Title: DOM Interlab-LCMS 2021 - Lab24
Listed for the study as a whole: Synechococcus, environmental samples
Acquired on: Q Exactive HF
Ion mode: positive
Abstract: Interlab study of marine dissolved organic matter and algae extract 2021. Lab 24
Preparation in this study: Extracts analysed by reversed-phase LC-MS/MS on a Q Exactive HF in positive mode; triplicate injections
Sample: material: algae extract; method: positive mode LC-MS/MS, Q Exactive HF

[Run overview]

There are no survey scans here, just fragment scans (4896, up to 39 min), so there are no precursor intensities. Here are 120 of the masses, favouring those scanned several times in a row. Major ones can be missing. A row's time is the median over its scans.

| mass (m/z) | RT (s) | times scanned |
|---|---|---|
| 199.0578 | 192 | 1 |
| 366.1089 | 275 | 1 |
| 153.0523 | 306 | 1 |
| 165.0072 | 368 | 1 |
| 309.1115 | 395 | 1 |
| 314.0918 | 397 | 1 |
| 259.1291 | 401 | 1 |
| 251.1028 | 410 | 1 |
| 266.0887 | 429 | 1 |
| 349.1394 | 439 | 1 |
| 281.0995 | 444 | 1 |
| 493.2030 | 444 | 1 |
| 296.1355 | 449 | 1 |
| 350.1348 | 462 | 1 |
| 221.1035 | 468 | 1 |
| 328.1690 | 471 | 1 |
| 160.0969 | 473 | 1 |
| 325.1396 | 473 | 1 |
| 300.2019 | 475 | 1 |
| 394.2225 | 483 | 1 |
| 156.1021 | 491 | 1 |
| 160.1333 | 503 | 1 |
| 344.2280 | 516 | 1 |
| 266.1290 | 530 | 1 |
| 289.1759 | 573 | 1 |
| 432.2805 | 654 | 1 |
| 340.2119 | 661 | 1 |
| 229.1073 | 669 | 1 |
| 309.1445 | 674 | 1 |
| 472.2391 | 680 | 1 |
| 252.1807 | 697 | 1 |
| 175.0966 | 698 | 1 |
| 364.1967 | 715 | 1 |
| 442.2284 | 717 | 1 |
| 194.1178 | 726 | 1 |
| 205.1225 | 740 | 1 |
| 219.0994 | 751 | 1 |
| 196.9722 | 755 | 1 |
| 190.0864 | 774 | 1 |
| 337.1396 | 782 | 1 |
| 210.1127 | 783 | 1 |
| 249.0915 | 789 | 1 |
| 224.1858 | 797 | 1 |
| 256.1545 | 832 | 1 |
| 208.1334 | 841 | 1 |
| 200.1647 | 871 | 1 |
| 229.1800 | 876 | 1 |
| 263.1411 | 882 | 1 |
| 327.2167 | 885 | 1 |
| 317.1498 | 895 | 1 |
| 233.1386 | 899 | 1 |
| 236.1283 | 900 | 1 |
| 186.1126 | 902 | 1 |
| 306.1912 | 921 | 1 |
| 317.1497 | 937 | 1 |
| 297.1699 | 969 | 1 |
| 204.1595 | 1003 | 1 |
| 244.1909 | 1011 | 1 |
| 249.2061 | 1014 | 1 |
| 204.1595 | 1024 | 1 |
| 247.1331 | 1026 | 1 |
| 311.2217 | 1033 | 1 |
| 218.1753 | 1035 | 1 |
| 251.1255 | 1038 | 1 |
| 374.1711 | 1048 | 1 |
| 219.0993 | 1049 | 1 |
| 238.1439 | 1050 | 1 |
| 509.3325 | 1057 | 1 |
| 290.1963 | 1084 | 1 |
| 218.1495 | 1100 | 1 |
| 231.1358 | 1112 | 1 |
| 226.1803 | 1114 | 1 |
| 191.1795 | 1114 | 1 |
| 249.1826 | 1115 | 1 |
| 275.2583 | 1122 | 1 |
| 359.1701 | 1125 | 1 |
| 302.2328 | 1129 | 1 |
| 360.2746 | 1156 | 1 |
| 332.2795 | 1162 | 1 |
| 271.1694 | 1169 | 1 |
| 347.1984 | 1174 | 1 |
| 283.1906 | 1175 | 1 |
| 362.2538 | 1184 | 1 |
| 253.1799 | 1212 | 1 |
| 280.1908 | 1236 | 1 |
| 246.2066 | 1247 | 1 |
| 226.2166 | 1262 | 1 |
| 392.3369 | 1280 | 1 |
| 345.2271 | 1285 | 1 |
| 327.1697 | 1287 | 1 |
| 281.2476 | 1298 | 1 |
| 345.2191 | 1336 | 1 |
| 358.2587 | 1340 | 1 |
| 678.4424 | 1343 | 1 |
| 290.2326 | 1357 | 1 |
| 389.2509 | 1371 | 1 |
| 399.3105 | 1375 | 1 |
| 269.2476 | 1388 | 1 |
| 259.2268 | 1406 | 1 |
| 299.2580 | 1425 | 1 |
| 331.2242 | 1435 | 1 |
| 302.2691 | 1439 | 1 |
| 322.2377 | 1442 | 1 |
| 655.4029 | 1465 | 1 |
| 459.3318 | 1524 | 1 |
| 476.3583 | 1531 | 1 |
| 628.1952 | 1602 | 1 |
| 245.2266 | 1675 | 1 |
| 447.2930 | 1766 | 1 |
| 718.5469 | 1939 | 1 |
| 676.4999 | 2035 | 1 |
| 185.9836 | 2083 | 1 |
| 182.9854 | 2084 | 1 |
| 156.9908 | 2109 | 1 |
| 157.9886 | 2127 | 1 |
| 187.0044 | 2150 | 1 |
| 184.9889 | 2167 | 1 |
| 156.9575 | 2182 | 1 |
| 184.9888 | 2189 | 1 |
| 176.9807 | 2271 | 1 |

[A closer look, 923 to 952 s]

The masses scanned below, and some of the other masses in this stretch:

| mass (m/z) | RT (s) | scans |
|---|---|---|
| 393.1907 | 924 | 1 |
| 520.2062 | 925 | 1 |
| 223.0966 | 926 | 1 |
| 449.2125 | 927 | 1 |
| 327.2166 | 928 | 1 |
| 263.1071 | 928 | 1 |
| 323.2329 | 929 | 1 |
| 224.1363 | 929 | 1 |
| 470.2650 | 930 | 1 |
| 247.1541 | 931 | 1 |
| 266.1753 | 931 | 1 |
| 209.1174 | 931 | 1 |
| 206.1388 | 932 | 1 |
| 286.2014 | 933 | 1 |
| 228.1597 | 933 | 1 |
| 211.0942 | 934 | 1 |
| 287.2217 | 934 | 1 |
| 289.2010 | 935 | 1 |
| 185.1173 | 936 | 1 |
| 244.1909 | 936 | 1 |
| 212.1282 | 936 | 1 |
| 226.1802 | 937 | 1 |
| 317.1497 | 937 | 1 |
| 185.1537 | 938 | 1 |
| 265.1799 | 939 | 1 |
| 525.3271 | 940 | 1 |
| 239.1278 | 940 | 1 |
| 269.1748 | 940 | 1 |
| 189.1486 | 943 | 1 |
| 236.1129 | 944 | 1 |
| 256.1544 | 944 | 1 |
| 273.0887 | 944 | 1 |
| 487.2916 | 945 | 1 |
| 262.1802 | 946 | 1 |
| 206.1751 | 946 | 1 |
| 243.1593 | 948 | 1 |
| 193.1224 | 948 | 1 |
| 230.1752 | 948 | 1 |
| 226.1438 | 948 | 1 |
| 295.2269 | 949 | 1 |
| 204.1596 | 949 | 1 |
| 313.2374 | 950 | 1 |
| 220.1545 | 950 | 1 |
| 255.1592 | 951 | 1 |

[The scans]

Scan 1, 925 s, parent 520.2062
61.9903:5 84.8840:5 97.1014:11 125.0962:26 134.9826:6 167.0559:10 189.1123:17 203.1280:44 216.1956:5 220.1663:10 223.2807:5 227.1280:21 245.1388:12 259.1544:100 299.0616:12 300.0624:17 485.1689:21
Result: Ion C19H38NO13S+, likely [M+NH4]+ of C19H34O13S; structure open.
Annotated peaks: 485.1689: C19H33O12S+ | 299.0616: C9H15O11+ | 259.1544: C13H23O5+ | 245.1388: C12H21O5+ | 227.1280: C12H19O4+ | 216.1956: C12H26NO2+ | 203.1280: C10H19O4+ | 189.1123: C9H17O4+ | 167.0559: C5H11O6+ | 125.0962: C8H13O+ | 97.1014: C7H13+
Candidates for C19H34O13S [M+NH4]+, with the chance of each: COC(=O)CCCCCCCC(=O)OCC(O)COC1OC(CS(=O)(=O)O)C(O)C(O)C1O (in silico) (15%) | COC(=O)CCCCCCCC(=O)OCC(CO)OC1OC(CS(=O)(=O)O)C(O)C(O)C1O (in silico) (3%) | something else (82%)

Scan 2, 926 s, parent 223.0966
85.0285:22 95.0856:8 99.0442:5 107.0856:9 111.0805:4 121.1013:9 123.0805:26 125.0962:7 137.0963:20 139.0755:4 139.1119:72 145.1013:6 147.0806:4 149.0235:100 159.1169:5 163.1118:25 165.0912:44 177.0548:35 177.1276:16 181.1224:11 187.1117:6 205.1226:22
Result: Likely Diethyl phthalate, CCOC(=O)c1ccccc1C(=O)OCC (C12H14O4, [M+H]+).
Annotated peaks: 177.0548: C10H9O3+ | 165.0912: C10H13O2+ | 149.0235: C8H5O3+ | 147.0806: C10H11O+ | 145.1013: C11H13+ | 139.1119: C9H15O+ | 137.0963: C9H13O+ | 125.0962: C8H13O+ | 123.0805: C8H11O+ | 111.0805: C7H11O+ | 107.0856: C8H11+ | 99.0442: C5H7O2+ | 95.0856: C7H11+ | 85.0285: C4H5O2+
Candidates for C12H14O4 [M+H]+, with the chance of each: Diethyl phthalate, CCOC(=O)c1ccccc1C(=O)OCC (77%) | 2,2-diethoxy-1-benzofuran-3-one, CCOC1(OCC)Oc2ccccc2C1=O (6%) | something else (17%)

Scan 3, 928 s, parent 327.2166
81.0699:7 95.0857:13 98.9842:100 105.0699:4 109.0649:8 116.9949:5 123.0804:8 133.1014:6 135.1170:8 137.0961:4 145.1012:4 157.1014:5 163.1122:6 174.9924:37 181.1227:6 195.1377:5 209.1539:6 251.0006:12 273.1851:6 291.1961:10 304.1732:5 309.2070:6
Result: Ion formula probably C18H31O5+. The call may need more than this one scan. Some main peaks are unassigned, so the spectrum may be mixed.

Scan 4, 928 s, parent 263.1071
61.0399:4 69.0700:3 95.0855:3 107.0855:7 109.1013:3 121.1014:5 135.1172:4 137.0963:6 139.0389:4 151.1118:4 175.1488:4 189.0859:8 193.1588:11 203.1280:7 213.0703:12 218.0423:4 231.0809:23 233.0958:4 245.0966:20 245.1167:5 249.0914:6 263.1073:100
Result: Precursor loses H2O to 245.0966, CH2O to 233.0958, CH4O to 231.0809. Ranked ion formulas (unconfirmed): C18H15O2+, score 0.92. Assuming C18H15O2+: fragment formulas: 249.0914 C17H13O2+, 245.0966 C18H13O+, 233.0958 C17H13O+, 231.0809 C17H11O+, 213.0703 C17H9+. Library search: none.

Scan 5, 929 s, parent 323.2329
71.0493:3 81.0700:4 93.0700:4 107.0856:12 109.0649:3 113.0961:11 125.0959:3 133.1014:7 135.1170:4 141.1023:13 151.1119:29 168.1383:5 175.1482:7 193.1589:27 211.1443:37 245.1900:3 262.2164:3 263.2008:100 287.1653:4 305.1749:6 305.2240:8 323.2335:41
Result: Ion C18H31N2O3+, likely [M+H]+ of C18H30N2O3; structure open.
Annotated peaks: 323.2335: precursor | 263.2008: C17H27O2+ | 211.1443: C11H19N2O2+ | 193.1589: C13H21O+ | 175.1482: C13H19+ | 168.1383: C10H18NO+ | 151.1119: C10H15O+ | 141.1023: C7H13N2O+ | 135.1170: C10H15+ | 133.1014: C10H13+ | 113.0961: C7H13O+ | 107.0856: C8H11+ | 93.0700: C7H9+ | 81.0700: C6H9+

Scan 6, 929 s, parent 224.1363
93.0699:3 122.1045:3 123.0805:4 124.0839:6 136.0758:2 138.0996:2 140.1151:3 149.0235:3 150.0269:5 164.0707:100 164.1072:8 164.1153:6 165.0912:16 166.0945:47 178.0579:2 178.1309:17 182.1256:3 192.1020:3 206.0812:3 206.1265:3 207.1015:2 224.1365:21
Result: The ion is C13H19O3+. What was isolated is the M+1 isotope of that ion.

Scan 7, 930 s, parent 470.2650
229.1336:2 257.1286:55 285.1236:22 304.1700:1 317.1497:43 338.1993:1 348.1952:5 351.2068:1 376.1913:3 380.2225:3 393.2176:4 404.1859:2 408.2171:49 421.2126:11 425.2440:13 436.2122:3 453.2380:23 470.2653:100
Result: The ion is C26H36N3O5+.
Annotated peaks: 470.2653: precursor | 453.2380: C26H33N2O5+ | 425.2440: C25H33N2O4+ | 421.2126: C25H29N2O4+ | 408.2171: C25H30NO4+ | 393.2176: C24H29N2O3+ | 380.2225: C24H30NO3+ | 376.1913: C24H26NO3+ | 317.1497: C17H21N2O4+ | 285.1236: C16H17N2O3+ | 257.1286: C15H17N2O2+

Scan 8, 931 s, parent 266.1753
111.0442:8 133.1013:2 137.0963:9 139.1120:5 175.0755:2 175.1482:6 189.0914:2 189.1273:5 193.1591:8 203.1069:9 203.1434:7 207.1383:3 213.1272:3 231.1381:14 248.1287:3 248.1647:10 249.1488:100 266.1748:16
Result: The ion is C15H24NO3+.
Annotated peaks: 266.1748: precursor | 249.1488: C15H21O3+ | 248.1647: C15H22NO2+ | 231.1381: C15H19O2+ | 203.1434: C14H19O+ | 203.1069: C13H15O2+ | 193.1591: C13H21O+ | 189.1273: C13H17O+ | 175.1482: C13H19+ | 139.1120: C9H15O+ | 137.0963: C9H13O+ | 111.0442: C6H7O2+

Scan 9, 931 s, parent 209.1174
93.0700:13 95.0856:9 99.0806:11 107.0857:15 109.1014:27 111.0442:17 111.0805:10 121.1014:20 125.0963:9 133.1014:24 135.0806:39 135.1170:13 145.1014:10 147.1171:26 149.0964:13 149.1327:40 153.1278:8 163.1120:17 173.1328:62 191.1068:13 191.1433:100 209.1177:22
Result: The ion is C12H17O3+.
Annotated peaks: 209.1177: precursor | 191.1068: C12H15O2+ | 163.1120: C11H15O+ | 153.1278: C10H17O+ | 149.0964: C10H13O+ | 147.1171: C11H15+ | 145.1014: C11H13+ | 135.1170: C10H15+ | 135.0806: C9H11O+ | 133.1014: C10H13+ | 125.0963: C8H13O+ | 111.0805: C7H11O+ | 111.0442: C6H7O2+ | 109.1014: C8H13+ | 107.0857: C8H11+ | 99.0806: C6H11O+ | 95.0856: C7H11+ | 93.0700: C7H9+

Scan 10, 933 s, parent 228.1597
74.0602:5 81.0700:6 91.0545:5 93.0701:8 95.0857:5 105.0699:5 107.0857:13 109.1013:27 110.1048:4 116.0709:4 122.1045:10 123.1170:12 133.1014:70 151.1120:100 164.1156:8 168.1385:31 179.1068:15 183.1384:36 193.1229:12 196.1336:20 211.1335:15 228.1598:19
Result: The ion is C12H22NO3+.
Annotated peaks: 228.1598: precursor | 211.1335: C12H19O3+ | 196.1336: C11H18NO2+ | 193.1229: C12H17O2+ | 183.1384: C11H19O2+ | 179.1068: C11H15O2+ | 168.1385: C10H18NO+ | 151.1120: C10H15O+ | 133.1014: C10H13+ | 123.1170: C9H15+ | 116.0709: C5H10NO2+ | 109.1013: C8H13+ | 107.0857: C8H11+ | 105.0699: C8H9+ | 95.0857: C7H11+ | 93.0701: C7H9+ | 91.0545: C7H7+ | 81.0700: C6H9+ | 74.0602: C3H8NO+

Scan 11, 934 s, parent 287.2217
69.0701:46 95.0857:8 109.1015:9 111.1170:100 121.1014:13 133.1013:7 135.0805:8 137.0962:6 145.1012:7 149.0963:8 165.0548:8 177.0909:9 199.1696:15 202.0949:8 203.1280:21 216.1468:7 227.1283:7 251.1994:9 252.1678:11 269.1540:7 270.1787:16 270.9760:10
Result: Ion C16H31O4+, likely [M+H]+ of C16H30O4; structure open.
Annotated peaks: 203.1280: C10H19O4+ | 199.1696: C12H23O2+ | 149.0963: C10H13O+ | 145.1012: C11H13+ | 137.0962: C9H13O+ | 135.0805: C9H11O+ | 133.1013: C10H13+ | 111.1170: C8H15+ | 109.1015: C8H13+ | 95.0857: C7H11+ | 69.0701: C5H9+
Candidates for C16H30O4 [M+H]+, with the chance of each: 2,2,4-Trimethyl-1,3-pentadienol diisobutyrate, CC(C)C(=O)OCC(C)(C)C(OC(=O)C(C)C)C(C)C (34%) | 2,4,4-trimethylpentane-1,3-diyl bis(2-methylpropanoate), CC(C)C(=O)OCC(C)C(OC(=O)C(C)C)C(C)(C)C (3%) | something else (63%)

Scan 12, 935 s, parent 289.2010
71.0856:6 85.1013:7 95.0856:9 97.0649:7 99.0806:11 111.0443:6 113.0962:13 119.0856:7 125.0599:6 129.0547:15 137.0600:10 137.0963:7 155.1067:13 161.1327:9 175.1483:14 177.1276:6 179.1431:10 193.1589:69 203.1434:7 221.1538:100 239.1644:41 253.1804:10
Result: Ion C15H29O5+, likely [M+H]+ of C15H28O5; structure open.
Annotated peaks: 253.1804: C15H25O3+ | 239.1644: C14H23O3+ | 221.1538: C14H21O2+ | 203.1434: C14H19O+ | 193.1589: C13H21O+ | 179.1431: C12H19O+ | 177.1276: C12H17O+ | 175.1483: C13H19+ | 161.1327: C12H17+ | 155.1067: C9H15O2+ | 137.0963: C9H13O+ | 137.0600: C8H9O2+ | 129.0547: C6H9O3+ | 125.0599: C7H9O2+ | 119.0856: C9H11+ | 113.0962: C7H13O+ | 111.0443: C6H7O2+ | 99.0806: C6H11O+ | 97.0649: C6H9O+ | 95.0856: C7H11+ | 85.1013: C6H13+ | 71.0856: C5H11+

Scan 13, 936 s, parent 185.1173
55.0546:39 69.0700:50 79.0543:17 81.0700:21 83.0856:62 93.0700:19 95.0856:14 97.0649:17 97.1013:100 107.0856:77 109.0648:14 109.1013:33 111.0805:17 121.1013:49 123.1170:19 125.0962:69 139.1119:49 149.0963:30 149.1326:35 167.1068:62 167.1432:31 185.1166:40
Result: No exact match. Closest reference: FA 13:1;O2 ([M+H-H2O]+ 227.1642), shifted by -42.0470 (-C3H6). Ion formula C10H17O3+. The link is tentative.
Annotated peaks: 185.1166: precursor | 139.1119: C9H15O+ | 125.0962: C8H13O+ | 123.1170: C9H15+ | 111.0805: C7H11O+ | 109.1013: C8H13+ | 107.0856: C8H11+ | 97.1013: C7H13+ | 97.0649: C6H9O+ | 95.0856: C7H11+ | 93.0700: C7H9+ | 83.0856: C6H11+ | 81.0700: C6H9+ | 79.0543: C6H7+ | 69.0700: C5H9+ | 55.0546: C4H7+

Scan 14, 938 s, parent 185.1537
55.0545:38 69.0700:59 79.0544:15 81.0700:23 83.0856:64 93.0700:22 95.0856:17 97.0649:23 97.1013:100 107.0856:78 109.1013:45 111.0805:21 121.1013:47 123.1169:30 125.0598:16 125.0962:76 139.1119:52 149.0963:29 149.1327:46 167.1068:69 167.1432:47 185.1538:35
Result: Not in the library, but it fragments like 5-Dodecanolide (CCCCCCCC1CCCC(=O)O1) offset by -14.0157 = -CH2. Ion C11H21O2+, neutral C11H20O2. Probably one CH2 fewer (demethylated form or lower homolog); the site is not known. The scaffold is a hypothesis.
Annotated peaks: 185.1538: precursor | 167.1432: C11H19O+ | 149.1327: C11H17+ | 139.1119: C9H15O+ | 125.0962: C8H13O+ | 123.1169: C9H15+ | 111.0805: C7H11O+ | 109.1013: C8H13+ | 107.0856: C8H11+ | 97.1013: C7H13+ | 97.0649: C6H9O+ | 95.0856: C7H11+ | 93.0700: C7H9+ | 83.0856: C6H11+ | 81.0700: C6H9+ | 79.0544: C6H7+ | 69.0700: C5H9+ | 55.0545: C4H7+

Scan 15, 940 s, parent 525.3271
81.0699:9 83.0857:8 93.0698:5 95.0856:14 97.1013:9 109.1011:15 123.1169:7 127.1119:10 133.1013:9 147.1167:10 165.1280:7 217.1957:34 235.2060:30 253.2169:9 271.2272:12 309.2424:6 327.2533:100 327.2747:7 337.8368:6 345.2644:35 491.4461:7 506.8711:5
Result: Tentatively the lipid MGMG 16:0;O2 (C25H48O11, [M+H]+).
Annotated peaks: 345.2644: C19H37O5+ | 327.2533: C19H35O4+ | 271.2272: C16H31O3+ | 253.2169: C16H29O2+ | 235.2060: C16H27O+ | 217.1957: C16H25+ | 165.1280: C11H17O+ | 147.1167: C11H15+ | 133.1013: C10H13+ | 127.1119: C8H15O+ | 123.1169: C9H15+ | 109.1011: C8H13+ | 97.1013: C7H13+ | 95.0856: C7H11+ | 93.0698: C7H9+ | 83.0857: C6H11+ | 81.0699: C6H9+

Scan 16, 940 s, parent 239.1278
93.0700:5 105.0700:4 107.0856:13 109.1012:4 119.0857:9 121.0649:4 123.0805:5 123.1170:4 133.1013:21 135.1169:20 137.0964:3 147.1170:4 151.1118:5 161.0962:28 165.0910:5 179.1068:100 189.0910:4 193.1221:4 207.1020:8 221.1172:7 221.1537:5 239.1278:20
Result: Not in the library, but it fragments like Loliolide (CC1(C)CC(O)CC2(C)OC(=O)C=C12) offset by +42.0106 = +C2H2O. Likely C13H18O4, observed as [M+H]+. Suggests an acetyl group added. The link is tentative.
Annotated peaks: 239.1278: precursor | 221.1172: C13H17O3+ | 193.1221: C12H17O2+ | 179.1068: C11H15O2+ | 165.0910: C10H13O2+ | 161.0962: C11H13O+ | 151.1118: C10H15O+ | 137.0964: C9H13O+ | 135.1169: C10H15+ | 133.1013: C10H13+ | 123.1170: C9H15+ | 123.0805: C8H11O+ | 121.0649: C8H9O+ | 119.0857: C9H11+ | 109.1012: C8H13+ | 107.0856: C8H11+ | 105.0700: C8H9+ | 93.0700: C7H9+

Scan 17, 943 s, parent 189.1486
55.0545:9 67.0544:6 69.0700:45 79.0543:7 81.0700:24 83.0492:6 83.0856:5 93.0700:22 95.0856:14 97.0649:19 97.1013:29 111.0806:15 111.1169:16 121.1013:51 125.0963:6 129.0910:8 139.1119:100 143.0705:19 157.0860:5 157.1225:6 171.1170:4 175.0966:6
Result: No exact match. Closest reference: 10-Methoxy-10-oxodecanoic acid, COC(=O)CCCCCCCCC(=O)O ([M+H]+ 217.1434), shifted by -27.9949 (-CO). Ion C10H21O3+, neutral C10H20O3. Treat the relationship as a lead only.
Annotated peaks: 157.1225: C9H17O2+ | 139.1119: C9H15O+ | 111.1169: C8H15+ | 97.1013: C7H13+ | 97.0649: C6H9O+ | 95.0856: C7H11+ | 93.0700: C7H9+ | 83.0856: C6H11+ | 83.0492: C5H7O+ | 81.0700: C6H9+ | 79.0543: C6H7+ | 69.0700: C5H9+ | 67.0544: C5H7+ | 55.0545: C4H7+

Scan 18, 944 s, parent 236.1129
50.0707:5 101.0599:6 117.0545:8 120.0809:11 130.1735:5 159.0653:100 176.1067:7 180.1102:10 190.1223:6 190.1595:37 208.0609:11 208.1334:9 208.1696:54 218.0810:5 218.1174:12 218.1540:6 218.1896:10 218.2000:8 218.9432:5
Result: The ion is C9H18NO6+. A better scan would help confirm this.

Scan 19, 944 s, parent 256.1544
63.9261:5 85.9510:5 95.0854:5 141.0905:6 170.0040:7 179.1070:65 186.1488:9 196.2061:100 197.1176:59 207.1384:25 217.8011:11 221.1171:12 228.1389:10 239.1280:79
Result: The ion is C13H22NO4+. This ion alone may not settle the call.
Annotated peaks: 239.1280: C13H19O4+ | 221.1171: C13H17O3+ | 197.1176: C11H17O3+ | 186.1488: C10H20NO2+ | 179.1070: C11H15O2+ | 141.0905: C8H13O2+ | 95.0854: C7H11+

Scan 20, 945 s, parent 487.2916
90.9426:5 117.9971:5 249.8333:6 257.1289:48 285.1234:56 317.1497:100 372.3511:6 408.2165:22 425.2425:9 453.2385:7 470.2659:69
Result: Ion formula probably C26H39N4O5+. Class: Carboxylic acids and derivatives.
Annotated peaks: 470.2659: C26H36N3O5+ | 408.2165: C25H30NO4+ | 317.1497: C17H21N2O4+ | 285.1234: C16H17N2O3+ | 257.1289: C15H17N2O2+

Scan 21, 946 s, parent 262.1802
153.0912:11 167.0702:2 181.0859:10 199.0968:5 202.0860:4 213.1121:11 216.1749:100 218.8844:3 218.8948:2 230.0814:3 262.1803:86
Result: Ion C16H24NO2+, likely [M+H]+ of C16H23NO2; structure open.
Annotated peaks: 262.1803: precursor | 216.1749: C15H22N+ | 153.0912: C9H13O2+

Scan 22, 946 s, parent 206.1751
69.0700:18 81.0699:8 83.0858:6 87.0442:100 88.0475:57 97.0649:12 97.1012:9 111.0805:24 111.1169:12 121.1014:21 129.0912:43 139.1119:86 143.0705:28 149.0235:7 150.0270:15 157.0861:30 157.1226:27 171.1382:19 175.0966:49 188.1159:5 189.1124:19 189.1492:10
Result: Elutes with scan 17, and together they fit one molecule, C10H20O3, as [M+H]+ there and [M+NH4]+ here. So this ion is probably C10H24NO3+.
Annotated peaks: 189.1492: C10H21O3+ | 171.1382: C10H19O2+ | 157.1226: C9H17O2+ | 139.1119: C9H15O+ | 129.0912: C7H13O2+ | 111.1169: C8H15+ | 111.0805: C7H11O+ | 97.1012: C7H13+ | 97.0649: C6H9O+ | 87.0442: C4H7O2+ | 83.0858: C6H11+ | 81.0699: C6H9+ | 69.0700: C5H9+

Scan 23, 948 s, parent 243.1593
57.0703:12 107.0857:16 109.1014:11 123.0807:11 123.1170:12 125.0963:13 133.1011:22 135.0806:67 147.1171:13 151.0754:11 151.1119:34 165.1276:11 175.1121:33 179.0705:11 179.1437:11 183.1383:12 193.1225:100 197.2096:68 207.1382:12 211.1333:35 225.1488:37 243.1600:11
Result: Ion C13H23O4+, likely [M+H]+ of C13H22O4; structure open.
Annotated peaks: 243.1600: precursor | 225.1488: C13H21O3+ | 211.1333: C12H19O3+ | 207.1382: C13H19O2+ | 193.1225: C12H17O2+ | 183.1383: C11H19O2+ | 179.1437: C12H19O+ | 175.1121: C12H15O+ | 165.1276: C11H17O+ | 151.1119: C10H15O+ | 147.1171: C11H15+ | 133.1011: C10H13+ | 125.0963: C8H13O+ | 123.1170: C9H15+ | 123.0807: C8H11O+ | 109.1014: C8H13+ | 107.0857: C8H11+ | 57.0703: C4H9+

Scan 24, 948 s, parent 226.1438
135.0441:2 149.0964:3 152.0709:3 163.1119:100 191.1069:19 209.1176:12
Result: The ion is C12H20NO3+.
Annotated peaks: 209.1176: C12H17O3+ | 191.1069: C12H15O2+ | 163.1119: C11H15O+

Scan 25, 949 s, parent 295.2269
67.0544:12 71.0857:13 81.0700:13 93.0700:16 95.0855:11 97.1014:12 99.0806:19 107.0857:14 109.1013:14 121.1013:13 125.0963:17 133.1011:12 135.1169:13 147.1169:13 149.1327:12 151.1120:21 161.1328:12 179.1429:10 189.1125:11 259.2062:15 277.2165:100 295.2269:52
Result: The ion is C18H31O3+.
Annotated peaks: 295.2269: precursor | 277.2165: C18H29O2+ | 259.2062: C18H27O+ | 179.1429: C12H19O+ | 161.1328: C12H17+ | 151.1120: C10H15O+ | 149.1327: C11H17+ | 147.1169: C11H15+ | 135.1169: C10H15+ | 133.1011: C10H13+ | 125.0963: C8H13O+ | 109.1013: C8H13+ | 107.0857: C8H11+ | 99.0806: C6H11O+ | 97.1014: C7H13+ | 95.0855: C7H11+ | 93.0700: C7H9+ | 81.0700: C6H9+ | 71.0857: C5H11+ | 67.0544: C5H7+

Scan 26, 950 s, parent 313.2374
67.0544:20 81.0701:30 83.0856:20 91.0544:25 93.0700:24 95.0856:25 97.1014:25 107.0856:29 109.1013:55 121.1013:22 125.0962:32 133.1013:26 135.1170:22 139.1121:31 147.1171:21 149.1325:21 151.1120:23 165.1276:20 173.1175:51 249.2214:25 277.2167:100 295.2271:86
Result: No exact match. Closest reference: FA 18:2;O3 ([M+H-H2O]+ 311.2217), shifted by +2.0157 (+H2). That gives C18H33O4+. Treat the relationship as a lead only.
Annotated peaks: 295.2271: C18H31O3+ | 277.2167: C18H29O2+ | 165.1276: C11H17O+ | 151.1120: C10H15O+ | 149.1325: C11H17+ | 147.1171: C11H15+ | 139.1121: C9H15O+ | 135.1170: C10H15+ | 133.1013: C10H13+ | 125.0962: C8H13O+ | 109.1013: C8H13+ | 107.0856: C8H11+ | 97.1014: C7H13+ | 95.0856: C7H11+ | 93.0700: C7H9+ | 91.0544: C7H7+ | 83.0856: C6H11+ | 81.0701: C6H9+ | 67.0544: C5H7+

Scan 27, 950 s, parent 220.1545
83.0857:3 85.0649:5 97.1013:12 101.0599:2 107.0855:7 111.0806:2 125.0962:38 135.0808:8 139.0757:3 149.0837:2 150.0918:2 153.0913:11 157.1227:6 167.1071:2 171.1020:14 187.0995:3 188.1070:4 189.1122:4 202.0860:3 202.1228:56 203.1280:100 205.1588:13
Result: Ion C10H22NO4+, likely [M+NH4]+ of C10H18O4; structure open.
Annotated peaks: 203.1280: C10H19O4+ | 189.1122: C9H17O4+ | 171.1020: C9H15O3+ | 157.1227: C9H17O2+ | 153.0913: C9H13O2+ | 135.0808: C9H11O+ | 125.0962: C8H13O+ | 107.0855: C8H11+ | 97.1013: C7H13+ | 85.0649: C5H9O+
Candidates for C10H18O4 [M+NH4]+, with the chance of each: COC(=O)CCCCCCCC(=O)O (9%) | Sebacic acid, O=C(O)CCCCCCCCC(=O)O (6%) | something else (85%)

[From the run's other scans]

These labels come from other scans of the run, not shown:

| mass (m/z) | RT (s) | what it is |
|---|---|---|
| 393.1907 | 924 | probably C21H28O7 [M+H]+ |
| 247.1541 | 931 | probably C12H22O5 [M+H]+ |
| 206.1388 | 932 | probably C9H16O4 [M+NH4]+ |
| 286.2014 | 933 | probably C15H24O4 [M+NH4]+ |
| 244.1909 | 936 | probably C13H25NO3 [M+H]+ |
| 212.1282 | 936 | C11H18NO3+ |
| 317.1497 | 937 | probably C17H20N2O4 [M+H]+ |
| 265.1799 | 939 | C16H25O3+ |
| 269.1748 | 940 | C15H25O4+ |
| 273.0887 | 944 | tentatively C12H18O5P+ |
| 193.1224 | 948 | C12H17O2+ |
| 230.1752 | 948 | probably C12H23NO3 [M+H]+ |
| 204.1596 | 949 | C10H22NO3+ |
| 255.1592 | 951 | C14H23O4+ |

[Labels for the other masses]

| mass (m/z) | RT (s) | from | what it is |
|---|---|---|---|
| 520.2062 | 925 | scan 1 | probably C19H34O13S [M+NH4]+ |
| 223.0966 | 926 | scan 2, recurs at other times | likely Diethyl phthalate, C12H14O4 [M+H]+, usually a lab contaminant (perhaps background, or a peak's tail) |
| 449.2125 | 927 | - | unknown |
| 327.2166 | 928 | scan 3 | tentatively C18H31O5+ (the spectrum may be mixed) |
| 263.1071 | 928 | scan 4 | unknown |
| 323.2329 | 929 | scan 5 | probably C18H30N2O3 [M+H]+ |
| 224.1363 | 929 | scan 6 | perhaps an isotope peak of C13H19O3+ |
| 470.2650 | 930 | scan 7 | C26H36N3O5+ |
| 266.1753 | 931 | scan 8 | C15H24NO3+ |
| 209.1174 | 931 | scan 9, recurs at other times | C12H17O3+ (perhaps background, or a peak's tail) |
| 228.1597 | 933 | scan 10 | C12H22NO3+ |
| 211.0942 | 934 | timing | probably [M+Na]+ of the molecule that gives 206.1388 (C9H16O4) |
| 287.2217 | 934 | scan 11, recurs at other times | probably C16H30O4 [M+H]+ (perhaps background, or a peak's tail) |
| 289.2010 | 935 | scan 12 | probably C15H28O5 [M+H]+ |
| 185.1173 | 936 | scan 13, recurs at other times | C10H17O3+ (perhaps background, or a peak's tail) |
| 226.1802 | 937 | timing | probably [M+H-H2O]+ of the molecule that gives 244.1909 (C13H25NO3) |
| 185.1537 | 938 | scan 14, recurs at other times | C11H21O2+ (perhaps background, or a peak's tail) |
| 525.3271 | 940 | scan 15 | tentatively MGMG 16:0;O2, C25H48O11 [M+H]+ |
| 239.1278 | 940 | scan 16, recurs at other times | probably C13H18O4 [M+H]+ (perhaps background, or a peak's tail) |
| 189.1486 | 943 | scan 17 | probably C10H20O3 [M+H]+ |
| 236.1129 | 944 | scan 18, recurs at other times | probably C9H18NO6+ (perhaps background, or a peak's tail) |
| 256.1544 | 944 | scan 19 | probably C13H22NO4+ |
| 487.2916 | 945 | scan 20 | tentatively C26H39N4O5+ |
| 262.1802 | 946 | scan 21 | probably C16H23NO2 [M+H]+ |
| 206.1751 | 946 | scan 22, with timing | probably [M+NH4]+ of the molecule that gives 189.1486 (C10H20O3) |
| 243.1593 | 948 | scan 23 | probably C13H22O4 [M+H]+ |
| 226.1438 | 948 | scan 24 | C12H20NO3+ |
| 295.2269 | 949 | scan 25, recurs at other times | C18H31O3+ (perhaps background, or a peak's tail) |
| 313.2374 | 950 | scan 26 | C18H33O4+ |
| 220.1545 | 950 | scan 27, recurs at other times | probably C10H18O4 [M+NH4]+ (perhaps background, or a peak's tail) |

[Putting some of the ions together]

- At 932 s, 2 masses probably come from one molecule, C9H16O4: 206.1388 [M+NH4]+ and 211.0942 [M+Na]+.
- At 936 s, 2 masses probably come from one molecule, C13H25NO3: 244.1909 [M+H]+ and 226.1802 [M+H-H2O]+.
- At 943 s, 2 masses probably come from one molecule, C10H20O3: 189.1486 [M+H]+ and 206.1751 [M+NH4]+.